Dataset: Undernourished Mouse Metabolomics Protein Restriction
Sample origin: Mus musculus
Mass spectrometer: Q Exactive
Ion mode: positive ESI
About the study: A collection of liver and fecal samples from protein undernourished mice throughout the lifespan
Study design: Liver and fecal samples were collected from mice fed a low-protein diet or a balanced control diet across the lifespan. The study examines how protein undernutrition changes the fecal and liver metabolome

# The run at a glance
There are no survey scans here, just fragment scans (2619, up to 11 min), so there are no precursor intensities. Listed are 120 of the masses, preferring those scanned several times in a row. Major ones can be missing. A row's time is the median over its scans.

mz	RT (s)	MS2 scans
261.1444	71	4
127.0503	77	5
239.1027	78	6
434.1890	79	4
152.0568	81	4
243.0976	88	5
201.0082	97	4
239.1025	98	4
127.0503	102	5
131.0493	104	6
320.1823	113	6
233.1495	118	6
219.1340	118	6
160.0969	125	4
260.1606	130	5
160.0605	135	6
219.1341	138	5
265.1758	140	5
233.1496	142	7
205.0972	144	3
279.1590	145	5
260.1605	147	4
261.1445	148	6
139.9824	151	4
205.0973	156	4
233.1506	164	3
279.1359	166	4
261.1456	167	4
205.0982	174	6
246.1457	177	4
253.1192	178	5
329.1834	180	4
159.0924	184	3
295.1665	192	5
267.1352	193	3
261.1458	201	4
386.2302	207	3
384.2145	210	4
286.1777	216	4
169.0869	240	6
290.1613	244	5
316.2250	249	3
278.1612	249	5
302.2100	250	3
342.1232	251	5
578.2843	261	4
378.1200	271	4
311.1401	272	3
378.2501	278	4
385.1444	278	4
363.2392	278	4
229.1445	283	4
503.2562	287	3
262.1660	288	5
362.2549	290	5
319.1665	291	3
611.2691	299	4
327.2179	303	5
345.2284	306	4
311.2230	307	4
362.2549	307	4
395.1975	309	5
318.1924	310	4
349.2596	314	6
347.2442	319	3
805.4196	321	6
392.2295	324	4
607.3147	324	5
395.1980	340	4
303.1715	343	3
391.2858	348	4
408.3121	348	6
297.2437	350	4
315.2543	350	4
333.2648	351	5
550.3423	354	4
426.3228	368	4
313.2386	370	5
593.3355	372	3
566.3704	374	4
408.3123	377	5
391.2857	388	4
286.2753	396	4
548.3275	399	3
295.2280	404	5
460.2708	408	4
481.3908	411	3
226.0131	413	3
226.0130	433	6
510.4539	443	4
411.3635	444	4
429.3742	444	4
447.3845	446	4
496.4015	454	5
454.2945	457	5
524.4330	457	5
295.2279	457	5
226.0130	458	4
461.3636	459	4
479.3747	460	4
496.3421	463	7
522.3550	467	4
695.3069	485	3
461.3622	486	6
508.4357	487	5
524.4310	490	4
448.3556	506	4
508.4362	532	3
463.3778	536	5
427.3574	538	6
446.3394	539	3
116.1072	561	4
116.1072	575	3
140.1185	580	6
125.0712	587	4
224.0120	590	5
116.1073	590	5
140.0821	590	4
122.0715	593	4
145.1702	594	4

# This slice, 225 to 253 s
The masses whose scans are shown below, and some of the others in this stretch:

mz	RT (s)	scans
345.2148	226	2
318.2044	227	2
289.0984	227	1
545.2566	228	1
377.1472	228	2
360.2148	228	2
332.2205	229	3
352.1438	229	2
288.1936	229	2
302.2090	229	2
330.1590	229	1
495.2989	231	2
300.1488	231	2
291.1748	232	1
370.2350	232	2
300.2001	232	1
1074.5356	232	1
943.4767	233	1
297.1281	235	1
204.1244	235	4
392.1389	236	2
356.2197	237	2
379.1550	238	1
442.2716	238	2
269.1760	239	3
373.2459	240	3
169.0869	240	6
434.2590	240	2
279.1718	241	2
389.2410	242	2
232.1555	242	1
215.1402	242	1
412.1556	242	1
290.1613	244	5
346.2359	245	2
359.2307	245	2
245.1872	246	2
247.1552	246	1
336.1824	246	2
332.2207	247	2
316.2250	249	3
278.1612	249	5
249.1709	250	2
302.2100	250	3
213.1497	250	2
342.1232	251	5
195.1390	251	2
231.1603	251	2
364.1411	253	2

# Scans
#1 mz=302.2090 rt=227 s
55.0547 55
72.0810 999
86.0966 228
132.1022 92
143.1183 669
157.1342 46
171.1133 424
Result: Likely formula C14H27N3O4 ([M+H]+, ion C14H28N3O4+). (p = 0.99).
Chance of each structure for C14H27N3O4 [M+H]+: Ala-Val-Ile, CCC(C)C(NC(=O)C(NC(=O)C(C)N)C(C)C)C(=O)O 18%; Ala-Val-Leu, CC(C)CC(NC(=O)C(NC(=O)C(C)N)C(C)C)C(=O)O 12%; other 70%
Fragment ions: 55.0547 = C4H7+; 72.0810 = C4H10N+; 86.0966 = C5H12N+; 132.1022 = C6H14NO2+; 143.1183 = C7H15N2O+; 157.1342 = C8H17N2O+; 171.1133 = C8H15N2O2+

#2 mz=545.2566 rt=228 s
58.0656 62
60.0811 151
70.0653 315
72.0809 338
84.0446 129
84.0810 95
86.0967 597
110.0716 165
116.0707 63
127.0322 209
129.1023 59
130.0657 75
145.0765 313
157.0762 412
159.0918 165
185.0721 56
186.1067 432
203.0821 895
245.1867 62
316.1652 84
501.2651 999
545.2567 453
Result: Mass differences fit CO2 to 501.2651. Small ions: 130.0657 C9H8N+, 116.0707 C5H10NO2+, 86.0967 C5H12N+, 84.0810 C5H10N+, 84.0446 C4H6NO+, 72.0809 C4H10N+, 70.0653 C4H8N+, 60.0811 C3H10N+, 58.0656 C3H8N+. Commonly read as 86.0967 (leucine or isoleucine immonium), 70.0653 (proline immonium), though other structures fit. No formula scored well. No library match.

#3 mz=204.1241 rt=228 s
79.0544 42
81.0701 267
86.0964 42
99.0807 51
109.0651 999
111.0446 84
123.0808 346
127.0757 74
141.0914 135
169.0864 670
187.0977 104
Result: Likely formula C9H14O4 ([M+NH4]+, ion C9H18NO4+). (p = 0.97).
Chance of each structure for C9H14O4 [M+NH4]+: 3-(2,2-dimethyl-5-oxooxolan-3-yl)propanoic acid, CC1(C)OC(=O)CC1CCC(=O)O 6%; 3-hydroxy-5,5-dimethyl-3-(2-oxopropyl)oxolan-2-one, CC(=O)CC1(O)CC(C)(C)OC1=O 4%; other 90%
Fragment ions: 79.0544 = C6H7+; 81.0701 = C6H9+; 99.0807 = C6H11O+; 109.0651 = C7H9O+; 111.0446 = C6H7O2+; 123.0808 = C8H11O+; 127.0757 = C7H11O2+; 141.0914 = C8H13O2+; 169.0864 = C9H13O3+; 187.0977 = C9H15O4+

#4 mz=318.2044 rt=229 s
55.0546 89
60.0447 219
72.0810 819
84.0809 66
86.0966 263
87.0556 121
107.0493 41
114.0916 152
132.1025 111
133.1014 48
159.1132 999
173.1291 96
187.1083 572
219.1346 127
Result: Likely formula C14H27N3O5 ([M+H]+, ion C14H28N3O5+). (p = 0.97).
Chance of each structure for C14H27N3O5 [M+H]+: Ser-Val-Leu, CC(C)CC(NC(=O)C(NC(=O)C(N)CO)C(C)C)C(=O)O 15%; Ser-Val-Ile, CCC(C)C(NC(=O)C(NC(=O)C(N)CO)C(C)C)C(=O)O 12%; other 73%
Fragment ions: 55.0546 = C4H7+; 60.0447 = C2H6NO+; 72.0810 = C4H10N+; 84.0809 = C5H10N+; 86.0966 = C5H12N+; 87.0556 = C3H7N2O+; 107.0493 = C7H7O+; 114.0916 = C6H12NO+; 132.1025 = C6H14NO2+; 133.1014 = C10H13+; 159.1132 = C7H15N2O2+; 173.1291 = C8H17N2O2+; 187.1083 = C8H15N2O3+; 219.1346 = C9H19N2O4+

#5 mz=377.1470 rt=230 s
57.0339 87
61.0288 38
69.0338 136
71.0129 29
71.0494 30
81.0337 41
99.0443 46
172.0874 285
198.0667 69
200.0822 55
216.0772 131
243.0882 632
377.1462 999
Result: [M+H]+, C17H20N4O6, c12nc(=O)[nH]c(=O)c-1nc1cc(C)c(C)cc1n2CC(O)C(O)C(O)CO, Riboflavin [level 2].
Fragment ions: 57.0339 = C3H5O+; 61.0288 = C2H5O2+; 69.0338 = C4H5O+; 71.0129 = C3H3O2+; 71.0494 = C4H7O+; 81.0337 = C5H5O+; 99.0443 = C5H7O2+; 172.0874 = C10H10N3+; 198.0667 = C11H8N3O+; 200.0822 = C11H10N3O+; 216.0772 = C11H10N3O2+; 377.1462 = precursor

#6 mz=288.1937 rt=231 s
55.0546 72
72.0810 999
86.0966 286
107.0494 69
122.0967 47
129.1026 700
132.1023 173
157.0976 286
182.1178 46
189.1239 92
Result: Likely formula C13H25N3O4 ([M+H]+, ion C13H26N3O4+). (p = 0.95).
Chance of each structure for C13H25N3O4 [M+H]+: Gly-Val-Leu, CC(C)CC(NC(=O)C(NC(=O)CN)C(C)C)C(=O)O 32%; Gly-Val-Ile, CCC(C)C(NC(=O)C(NC(=O)CN)C(C)C)C(=O)O 7%; other 61%
Fragment ions: 55.0546 = C4H7+; 72.0810 = C4H10N+; 86.0966 = C5H12N+; 107.0494 = C7H7O+; 122.0967 = C8H12N+; 129.1026 = C6H13N2O+; 132.1023 = C6H14NO2+; 157.0976 = C7H13N2O2+; 182.1178 = C10H16NO2+; 189.1239 = C8H17N2O3+

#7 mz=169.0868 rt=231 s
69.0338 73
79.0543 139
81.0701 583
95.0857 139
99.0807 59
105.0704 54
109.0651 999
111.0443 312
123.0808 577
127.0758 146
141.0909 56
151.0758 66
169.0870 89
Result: Comes out with scan 3, and together they fit one molecule, C9H14O4, as [M+NH4]+ there and [M+H-H2O]+ here. So this ion is probably C9H13O3+.
Fragment ions: 69.0338 = C4H5O+; 79.0543 = C6H7+; 81.0701 = C6H9+; 95.0857 = C7H11+; 99.0807 = C6H11O+; 105.0704 = C8H9+; 109.0651 = C7H9O+; 111.0443 = C6H7O2+; 123.0808 = C8H11O+; 127.0758 = C7H11O2+; 141.0909 = C8H13O2+; 151.0758 = C9H11O2+; 169.0870 = precursor

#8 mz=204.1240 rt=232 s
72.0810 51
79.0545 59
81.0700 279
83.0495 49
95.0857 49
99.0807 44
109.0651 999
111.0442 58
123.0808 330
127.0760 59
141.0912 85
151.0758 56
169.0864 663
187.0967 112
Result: Likely formula C9H14O4 ([M+NH4]+, ion C9H18NO4+). (p = 0.97).
Chance of each structure for C9H14O4 [M+NH4]+: 3-(2,2-dimethyl-5-oxooxolan-3-yl)propanoic acid, CC1(C)OC(=O)CC1CCC(=O)O 6%; 3-hydroxy-5,5-dimethyl-3-(2-oxopropyl)oxolan-2-one, CC(=O)CC1(O)CC(C)(C)OC1=O 4%; other 90%
Fragment ions: 79.0545 = C6H7+; 81.0700 = C6H9+; 83.0495 = C5H7O+; 95.0857 = C7H11+; 99.0807 = C6H11O+; 109.0651 = C7H9O+; 111.0442 = C6H7O2+; 123.0808 = C8H11O+; 127.0760 = C7H11O2+; 141.0912 = C8H13O2+; 151.0758 = C9H11O2+; 169.0864 = C9H13O3+; 187.0967 = C9H15O4+

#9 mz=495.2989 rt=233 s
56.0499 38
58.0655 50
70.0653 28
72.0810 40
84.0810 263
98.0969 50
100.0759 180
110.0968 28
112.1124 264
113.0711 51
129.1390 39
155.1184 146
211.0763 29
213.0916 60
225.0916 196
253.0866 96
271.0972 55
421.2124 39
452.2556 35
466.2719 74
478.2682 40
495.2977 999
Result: Likely formula C28H38N4O4 ([M+H]+, ion C28H39N4O4+). (p = 0.97).
Chance of each structure for C28H38N4O4 [M+H]+: O=C1CC2NCCCNCCCCN(CCCN1)C(=O)CCc1ccc(O)c(c1)Oc1ccc2cc1 (in silico) 17%; O=C1CC2NCCCNCCCCN(CCCN1)C(=O)C(Cc1ccc(O)cc1)c1cc2ccc1O (in silico) 3%; other 80%
Fragment ions: 56.0499 = C3H6N+; 58.0655 = C3H8N+; 70.0653 = C4H8N+; 72.0810 = C4H10N+; 84.0810 = C5H10N+; 98.0969 = C6H12N+; 100.0759 = C5H10NO+; 110.0968 = C7H12N+; 112.1124 = C7H14N+; 113.0711 = C5H9N2O+; 129.1390 = C7H17N2+; 155.1184 = C8H15N2O+; 211.0763 = C14H11O2+; 213.0916 = C14H13O2+; 225.0916 = C15H13O2+; 253.0866 = C16H13O3+; 421.2124 = C25H29N2O4+; 452.2556 = C26H34N3O4+; 466.2719 = C27H36N3O4+; 478.2682 = C28H36N3O4+; 495.2977 = precursor

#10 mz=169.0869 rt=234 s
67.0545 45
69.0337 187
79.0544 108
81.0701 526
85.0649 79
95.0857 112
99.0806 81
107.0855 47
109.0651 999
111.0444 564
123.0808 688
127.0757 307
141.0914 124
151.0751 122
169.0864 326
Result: Appears at about the same time as scan 3, and the two masses fit one molecule, C9H14O4, as [M+NH4]+ there and [M+H-H2O]+ here. The ion is then C9H13O3+.
Fragment ions: 67.0545 = C5H7+; 69.0337 = C4H5O+; 79.0544 = C6H7+; 81.0701 = C6H9+; 85.0649 = C5H9O+; 95.0857 = C7H11+; 99.0806 = C6H11O+; 107.0855 = C8H11+; 109.0651 = C7H9O+; 111.0444 = C6H7O2+; 123.0808 = C8H11O+; 127.0757 = C7H11O2+; 141.0914 = C8H13O2+; 151.0751 = C9H11O2+; 169.0864 = precursor

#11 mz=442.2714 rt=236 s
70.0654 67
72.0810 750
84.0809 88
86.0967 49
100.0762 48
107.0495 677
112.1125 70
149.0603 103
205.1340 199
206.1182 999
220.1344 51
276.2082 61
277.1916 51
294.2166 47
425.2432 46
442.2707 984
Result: Likely formula C25H35N3O4 ([M+H]+, ion C25H36N3O4+). (p = 0.98).
Chance of each structure for C25H35N3O4 [M+H]+: NCCCCN(CCCNC(=O)CCc1ccc(O)cc1)C(=O)CCc1ccc(O)cc1 (in silico) 17%; O=C(CCc1ccc(O)cc1)NCCCCNCCCNC(=O)CCc1ccc(O)cc1 (in silico) 3%; other 80%
Fragment ions: 70.0654 = C4H8N+; 72.0810 = C4H10N+; 84.0809 = C5H10N+; 86.0967 = C5H12N+; 100.0762 = C5H10NO+; 107.0495 = C7H7O+; 112.1125 = C7H14N+; 149.0603 = C9H9O2+; 205.1340 = C12H17N2O+; 206.1182 = C12H16NO2+; 220.1344 = C13H18NO2+; 276.2082 = C16H26N3O+; 277.1916 = C16H25N2O2+; 294.2166 = C16H28N3O2+; 425.2432 = C25H33N2O4+; 442.2707 = precursor

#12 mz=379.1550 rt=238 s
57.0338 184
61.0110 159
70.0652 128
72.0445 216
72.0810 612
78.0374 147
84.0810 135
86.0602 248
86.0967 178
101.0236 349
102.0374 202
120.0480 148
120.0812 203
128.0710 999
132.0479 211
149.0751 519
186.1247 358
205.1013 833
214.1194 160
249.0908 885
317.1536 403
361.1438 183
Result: Best ion formula, uncertain: C15H27N2O7S+. (p = 0.53).
Fragment ions: 57.0338 = C3H5O+; 61.0110 = C2H5S+; 70.0652 = C4H8N+; 72.0445 = C3H6NO+; 72.0810 = C4H10N+; 78.0374 = C2H8NS+; 84.0810 = C5H10N+; 86.0602 = C4H8NO+; 86.0967 = C5H12N+; 101.0236 = C4H5O3+; 102.0374 = C4H8NS+; 120.0480 = C4H10NOS+; 120.0812 = C8H10N+; 128.0710 = C6H10NO2+; 132.0479 = C5H10NOS+; 149.0751 = C5H13N2OS+; 205.1013 = C8H17N2O2S+; 249.0908 = C9H17N2O4S+; 317.1536 = C14H25N2O4S+; 361.1438 = C15H25N2O6S+

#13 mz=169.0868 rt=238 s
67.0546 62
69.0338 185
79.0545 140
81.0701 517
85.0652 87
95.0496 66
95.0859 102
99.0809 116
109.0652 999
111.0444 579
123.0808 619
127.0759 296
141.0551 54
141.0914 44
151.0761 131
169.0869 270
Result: Appears at about the same time as scan 3, and the two masses fit one molecule, C9H14O4, as [M+NH4]+ there and [M+H-H2O]+ here. So this ion is probably C9H13O3+.
Fragment ions: 67.0546 = C5H7+; 69.0338 = C4H5O+; 79.0545 = C6H7+; 81.0701 = C6H9+; 85.0652 = C5H9O+; 95.0496 = C6H7O+; 95.0859 = C7H11+; 99.0809 = C6H11O+; 109.0652 = C7H9O+; 111.0444 = C6H7O2+; 123.0808 = C8H11O+; 127.0759 = C7H11O2+; 141.0551 = C7H9O3+; 141.0914 = C8H13O2+; 151.0761 = C9H11O2+; 169.0869 = precursor

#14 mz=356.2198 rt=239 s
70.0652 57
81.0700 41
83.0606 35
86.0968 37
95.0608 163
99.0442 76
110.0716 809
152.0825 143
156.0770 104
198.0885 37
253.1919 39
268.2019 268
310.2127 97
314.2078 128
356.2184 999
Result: Likely N(alpha)-acetyl-N(tele)-(1,4-dihydroxynonan-3-yl)-histidine, CCCCCC(O)C(CCO)n1cnc(CC(NC(C)=O)C(=O)O)c1 (C17H29N3O5, [M+H]+). (p = 0.77).
Chance of each structure for C17H29N3O5 [M+H]+: N(alpha)-acetyl-N(tele)-(1,4-dihydroxynonan-3-yl)-histidine, CCCCCC(O)C(CCO)n1cnc(CC(NC(C)=O)C(=O)O)c1 77%; other 23%
Fragment ions: 70.0652 = C4H8N+; 81.0700 = C6H9+; 83.0606 = C4H7N2+; 86.0968 = C5H12N+; 95.0608 = C5H7N2+; 99.0442 = C5H7O2+; 110.0716 = C5H8N3+ histidine immonium; 152.0825 = C7H10N3O+; 156.0770 = C6H10N3O2+; 198.0885 = C8H12N3O3+; 253.1919 = C14H25N2O2+; 268.2019 = C14H26N3O2+; 310.2127 = C16H28N3O3+; 314.2078 = C15H28N3O4+; 356.2184 = precursor

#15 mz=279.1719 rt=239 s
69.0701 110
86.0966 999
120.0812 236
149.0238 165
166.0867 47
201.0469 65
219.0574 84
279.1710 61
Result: Likely formula C15H22N2O3 ([M+H]+, ion C15H23N2O3+). (p = 0.98).
Chance of each structure for C15H22N2O3 [M+H]+: H-Ile-Phe, CCC(C)C(N)C(=O)NC(Cc1ccccc1)C(=O)O 17%; H-Leu-Phe-OH, CC(C)CC(N)C(=O)NC(Cc1ccccc1)C(=O)O 6%; other 77%
Fragment ions: 69.0701 = C5H9+; 86.0966 = C5H12N+; 120.0812 = C8H10N+; 149.0238 = C8H5O3+; 166.0867 = C9H12NO2+; 279.1710 = precursor

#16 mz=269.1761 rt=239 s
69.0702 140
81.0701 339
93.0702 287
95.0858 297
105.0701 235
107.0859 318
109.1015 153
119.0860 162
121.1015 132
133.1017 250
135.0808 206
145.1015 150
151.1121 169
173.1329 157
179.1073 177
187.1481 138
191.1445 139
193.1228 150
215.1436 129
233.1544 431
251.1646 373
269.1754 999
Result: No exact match. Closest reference: FA 18:2;O3 ([M+H-H2O]+ 311.2217), shifted by -42.0470 (-C3H6). Ion formula C15H25O4+. The link is tentative.
Fragment ions: 69.0702 = C5H9+; 81.0701 = C6H9+; 93.0702 = C7H9+; 95.0858 = C7H11+; 105.0701 = C8H9+; 107.0859 = C8H11+; 109.1015 = C8H13+; 119.0860 = C9H11+; 121.1015 = C9H13+; 133.1017 = C10H13+; 135.0808 = C9H11O+; 145.1015 = C11H13+; 151.1121 = C10H15O+; 173.1329 = C13H17+; 187.1481 = C14H19+; 193.1228 = C12H17O2+; 215.1436 = C15H19O+; 233.1544 = C15H21O2+; 251.1646 = C15H23O3+; 269.1754 = precursor

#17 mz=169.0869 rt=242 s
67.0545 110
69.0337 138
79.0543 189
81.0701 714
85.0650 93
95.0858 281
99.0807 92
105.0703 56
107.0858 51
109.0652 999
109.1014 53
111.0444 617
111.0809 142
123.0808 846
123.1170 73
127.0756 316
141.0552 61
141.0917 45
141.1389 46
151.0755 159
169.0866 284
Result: This mass peaks at the same time as that of scan 3, and the two masses fit one molecule, C9H14O4, as [M+NH4]+ there and [M+H-H2O]+ here. The ion is then C9H13O3+.
Fragment ions: 67.0545 = C5H7+; 69.0337 = C4H5O+; 79.0543 = C6H7+; 81.0701 = C6H9+; 85.0650 = C5H9O+; 95.0858 = C7H11+; 99.0807 = C6H11O+; 105.0703 = C8H9+; 107.0858 = C8H11+; 109.0652 = C7H9O+; 111.0444 = C6H7O2+; 111.0809 = C7H11O+; 123.0808 = C8H11O+; 127.0756 = C7H11O2+; 141.0552 = C7H9O3+; 141.0917 = C8H13O2+; 151.0755 = C9H11O2+; 169.0866 = precursor

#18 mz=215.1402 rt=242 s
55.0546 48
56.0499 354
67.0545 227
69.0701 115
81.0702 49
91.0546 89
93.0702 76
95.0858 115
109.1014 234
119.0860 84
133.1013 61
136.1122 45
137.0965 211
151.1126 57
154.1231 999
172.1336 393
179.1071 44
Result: Likely Dethiobiotin, CC1NC(=O)NC1CCCCCC(=O)O (C10H18N2O3, [M+H]+). (p = 0.76).
Chance of each structure for C10H18N2O3 [M+H]+: Dethiobiotin, CC1NC(=O)NC1CCCCCC(=O)O 76%; other 24%
Fragment ions: 55.0546 = C4H7+; 56.0499 = C3H6N+; 67.0545 = C5H7+; 69.0701 = C5H9+; 81.0702 = C6H9+; 91.0546 = C7H7+; 93.0702 = C7H9+; 95.0858 = C7H11+; 109.1014 = C8H13+; 119.0860 = C9H11+; 136.1122 = C9H14N+; 137.0965 = C9H13O+; 154.1231 = C9H16NO+; 172.1336 = C9H18NO2+

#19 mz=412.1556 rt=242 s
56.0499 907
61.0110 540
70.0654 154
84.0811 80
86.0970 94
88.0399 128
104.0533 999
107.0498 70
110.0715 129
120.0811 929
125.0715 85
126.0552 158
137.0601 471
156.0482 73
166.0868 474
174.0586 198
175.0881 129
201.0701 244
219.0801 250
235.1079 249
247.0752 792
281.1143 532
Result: Likely Met-Asp-Phe, CSCCC(N)C(=O)NC(CC(=O)O)C(=O)NC(Cc1ccccc1)C(=O)O or a close isomer (C18H25N3O6S, [M+H]+). (p = 0.73).
Fragment ions: 56.0499 = C3H6N+; 61.0110 = C2H5S+; 70.0654 = C4H8N+; 84.0811 = C5H10N+; 86.0970 = C5H12N+; 88.0399 = C3H6NO2+; 104.0533 = C4H10NS+; 107.0498 = C7H7O+; 110.0715 = C5H8N3+; 120.0811 = C8H10N+; 125.0715 = C6H9N2O+; 126.0552 = C6H8NO2+; 137.0601 = C8H9O2+; 156.0482 = C7H10NOS+; 166.0868 = C9H12NO2+; 174.0586 = C7H12NO2S+; 175.0881 = C10H11N2O+; 235.1079 = C12H15N2O3+; 281.1143 = C13H17N2O5+

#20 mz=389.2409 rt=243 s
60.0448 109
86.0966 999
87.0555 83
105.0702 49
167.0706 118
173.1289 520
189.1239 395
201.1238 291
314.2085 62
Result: Likely formula C17H32N4O6 ([M+H]+, ion C17H33N4O6+). (p = 0.89).
Fragment ions: 60.0448 = C2H6NO+; 86.0966 = C5H12N+; 87.0555 = C3H7N2O+; 105.0702 = C8H9+; 167.0706 = C9H11O3+; 173.1289 = C8H17N2O2+; 189.1239 = C8H17N2O3+; 201.1238 = C9H17N2O3+; 314.2085 = C15H28N3O4+

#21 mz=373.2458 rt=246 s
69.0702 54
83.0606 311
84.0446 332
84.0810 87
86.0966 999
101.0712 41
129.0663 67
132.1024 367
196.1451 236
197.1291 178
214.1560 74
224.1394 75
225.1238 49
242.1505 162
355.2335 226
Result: Elutes with scan 14, and together they fit one molecule, C17H29N3O5, as [M+H]+ there and [M+NH4]+ here. So this ion is probably C17H33N4O5+.
Chance of each structure for C17H32N4O5 [M+H]+: Gln-Ile-Leu, CCC(C)C(NC(=O)C(N)CCC(N)=O)C(=O)NC(CC(C)C)C(=O)O 8%; Gln-Leu-Ile, CCC(C)C(NC(=O)C(CC(C)C)NC(=O)C(N)CCC(N)=O)C(=O)O 5%; Gln-Leu-Leu, CC(C)CC(NC(=O)C(CC(C)C)NC(=O)C(N)CCC(N)=O)C(=O)O 5%; other 82%
Fragment ions: 69.0702 = C5H9+; 83.0606 = C4H7N2+; 84.0446 = C4H6NO+; 84.0810 = C5H10N+; 86.0966 = C5H12N+; 101.0712 = C4H9N2O+; 129.0663 = C5H9N2O2+; 132.1024 = C6H14NO2+; 196.1451 = C10H18N3O+; 197.1291 = C10H17N2O2+; 214.1560 = C10H20N3O2+; 224.1394 = C11H18N3O2+; 225.1238 = C11H17N2O3+; 242.1505 = C11H20N3O3+; 355.2335 = C17H31N4O4+

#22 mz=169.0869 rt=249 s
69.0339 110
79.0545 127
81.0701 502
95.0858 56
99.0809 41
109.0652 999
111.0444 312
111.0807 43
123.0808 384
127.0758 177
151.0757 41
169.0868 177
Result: This mass peaks at the same time as that of scan 3, and the two masses fit one molecule, C9H14O4, as [M+NH4]+ there and [M+H-H2O]+ here. The ion is then C9H13O3+.
Fragment ions: 69.0339 = C4H5O+; 79.0545 = C6H7+; 81.0701 = C6H9+; 95.0858 = C7H11+; 99.0809 = C6H11O+; 109.0652 = C7H9O+; 111.0444 = C6H7O2+; 111.0807 = C7H11O+; 123.0808 = C8H11O+; 127.0758 = C7H11O2+; 151.0757 = C9H11O2+; 169.0868 = precursor

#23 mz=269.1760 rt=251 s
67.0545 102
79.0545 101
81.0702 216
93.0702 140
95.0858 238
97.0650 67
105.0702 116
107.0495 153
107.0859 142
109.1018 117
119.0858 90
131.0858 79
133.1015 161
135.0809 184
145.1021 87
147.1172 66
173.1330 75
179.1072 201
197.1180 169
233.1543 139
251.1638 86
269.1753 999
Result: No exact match. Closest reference: FA 18:2;O3 ([M+H-H2O]+ 311.2217), shifted by -42.0470 (-C3H6). That gives C15H25O4+. The link is tentative.
Fragment ions: 67.0545 = C5H7+; 79.0545 = C6H7+; 81.0702 = C6H9+; 93.0702 = C7H9+; 95.0858 = C7H11+; 97.0650 = C6H9O+; 105.0702 = C8H9+; 107.0495 = C7H7O+; 107.0859 = C8H11+; 109.1018 = C8H13+; 119.0858 = C9H11+; 131.0858 = C10H11+; 133.1015 = C10H13+; 135.0809 = C9H11O+; 145.1021 = C11H13+; 147.1172 = C11H15+; 173.1330 = C13H17+; 233.1543 = C15H21O2+; 251.1638 = C15H23O3+; 269.1753 = precursor

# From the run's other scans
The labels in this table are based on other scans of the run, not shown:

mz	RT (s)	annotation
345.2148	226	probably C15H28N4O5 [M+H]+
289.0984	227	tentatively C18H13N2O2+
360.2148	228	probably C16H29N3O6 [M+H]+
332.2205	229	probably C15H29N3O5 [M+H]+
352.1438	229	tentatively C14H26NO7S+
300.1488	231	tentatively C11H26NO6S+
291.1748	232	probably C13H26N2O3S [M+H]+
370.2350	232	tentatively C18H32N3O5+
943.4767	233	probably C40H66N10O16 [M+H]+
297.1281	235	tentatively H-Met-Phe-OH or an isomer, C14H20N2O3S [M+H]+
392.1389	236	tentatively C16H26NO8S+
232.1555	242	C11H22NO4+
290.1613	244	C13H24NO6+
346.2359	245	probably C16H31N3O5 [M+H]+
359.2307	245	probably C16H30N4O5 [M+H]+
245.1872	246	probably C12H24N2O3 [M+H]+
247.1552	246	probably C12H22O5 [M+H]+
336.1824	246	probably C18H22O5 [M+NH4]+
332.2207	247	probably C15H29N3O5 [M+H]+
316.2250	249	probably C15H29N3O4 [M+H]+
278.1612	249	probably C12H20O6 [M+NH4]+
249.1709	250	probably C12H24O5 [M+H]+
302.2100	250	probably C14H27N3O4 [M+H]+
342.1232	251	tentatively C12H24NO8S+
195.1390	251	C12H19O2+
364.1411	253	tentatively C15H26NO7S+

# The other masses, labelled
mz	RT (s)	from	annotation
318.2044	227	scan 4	probably C14H27N3O5 [M+H]+
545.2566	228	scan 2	unassigned
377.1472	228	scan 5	putatively Riboflavin, C17H20N4O6 [M+H]+
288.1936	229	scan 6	probably C13H25N3O4 [M+H]+
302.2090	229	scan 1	probably C14H27N3O4 [M+H]+
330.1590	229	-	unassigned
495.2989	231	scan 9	probably C28H38N4O4 [M+H]+
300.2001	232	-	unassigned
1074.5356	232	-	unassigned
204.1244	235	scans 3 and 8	probably C9H14O4 [M+NH4]+
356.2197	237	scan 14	likely N(alpha)-acetyl-N(tele)-(1,4-dihydroxynonan-3-yl)-histidine, C17H29N3O5 [M+H]+
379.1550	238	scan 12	tentatively C15H27N2O7S+
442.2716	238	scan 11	probably C25H35N3O4 [M+H]+
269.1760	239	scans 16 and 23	C15H25O4+
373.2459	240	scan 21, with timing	probably [M+NH4]+ of the molecule that gives 356.2197 (C17H29N3O5)
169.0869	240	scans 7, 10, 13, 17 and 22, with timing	probably [M+H-H2O]+ of the molecule that gives 204.1244 (C9H14O4)
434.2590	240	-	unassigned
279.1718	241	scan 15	probably C15H22N2O3 [M+H]+
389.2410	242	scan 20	probably C17H32N4O6 [M+H]+
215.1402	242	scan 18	likely Dethiobiotin, C10H18N2O3 [M+H]+
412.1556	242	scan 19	likely Met-Asp-Phe or an isomer, C18H25N3O6S [M+H]+
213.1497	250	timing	probably [M+H-2H2O]+ of the molecule that gives 249.1709 (C12H24O5)
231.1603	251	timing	probably [M+H-H2O]+ of the molecule that gives 249.1709 (C12H24O5)

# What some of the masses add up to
- At 235 s, 2 masses probably come from one molecule, C9H14O4: 204.1244 [M+NH4]+ and 169.0869 [M+H-H2O]+.
- At 237 s, 2 masses probably come from one molecule, likely N(alpha)-acetyl-N(tele)-(1,4-dihydroxynonan-3-yl)-histidine (C17H29N3O5): 356.2197 [M+H]+ and 373.2459 [M+NH4]+.
- At 250 s, 3 masses probably come from one molecule, C12H24O5: 249.1709 [M+H]+, 231.1603 [M+H-H2O]+ and 213.1497 [M+H-2H2O]+.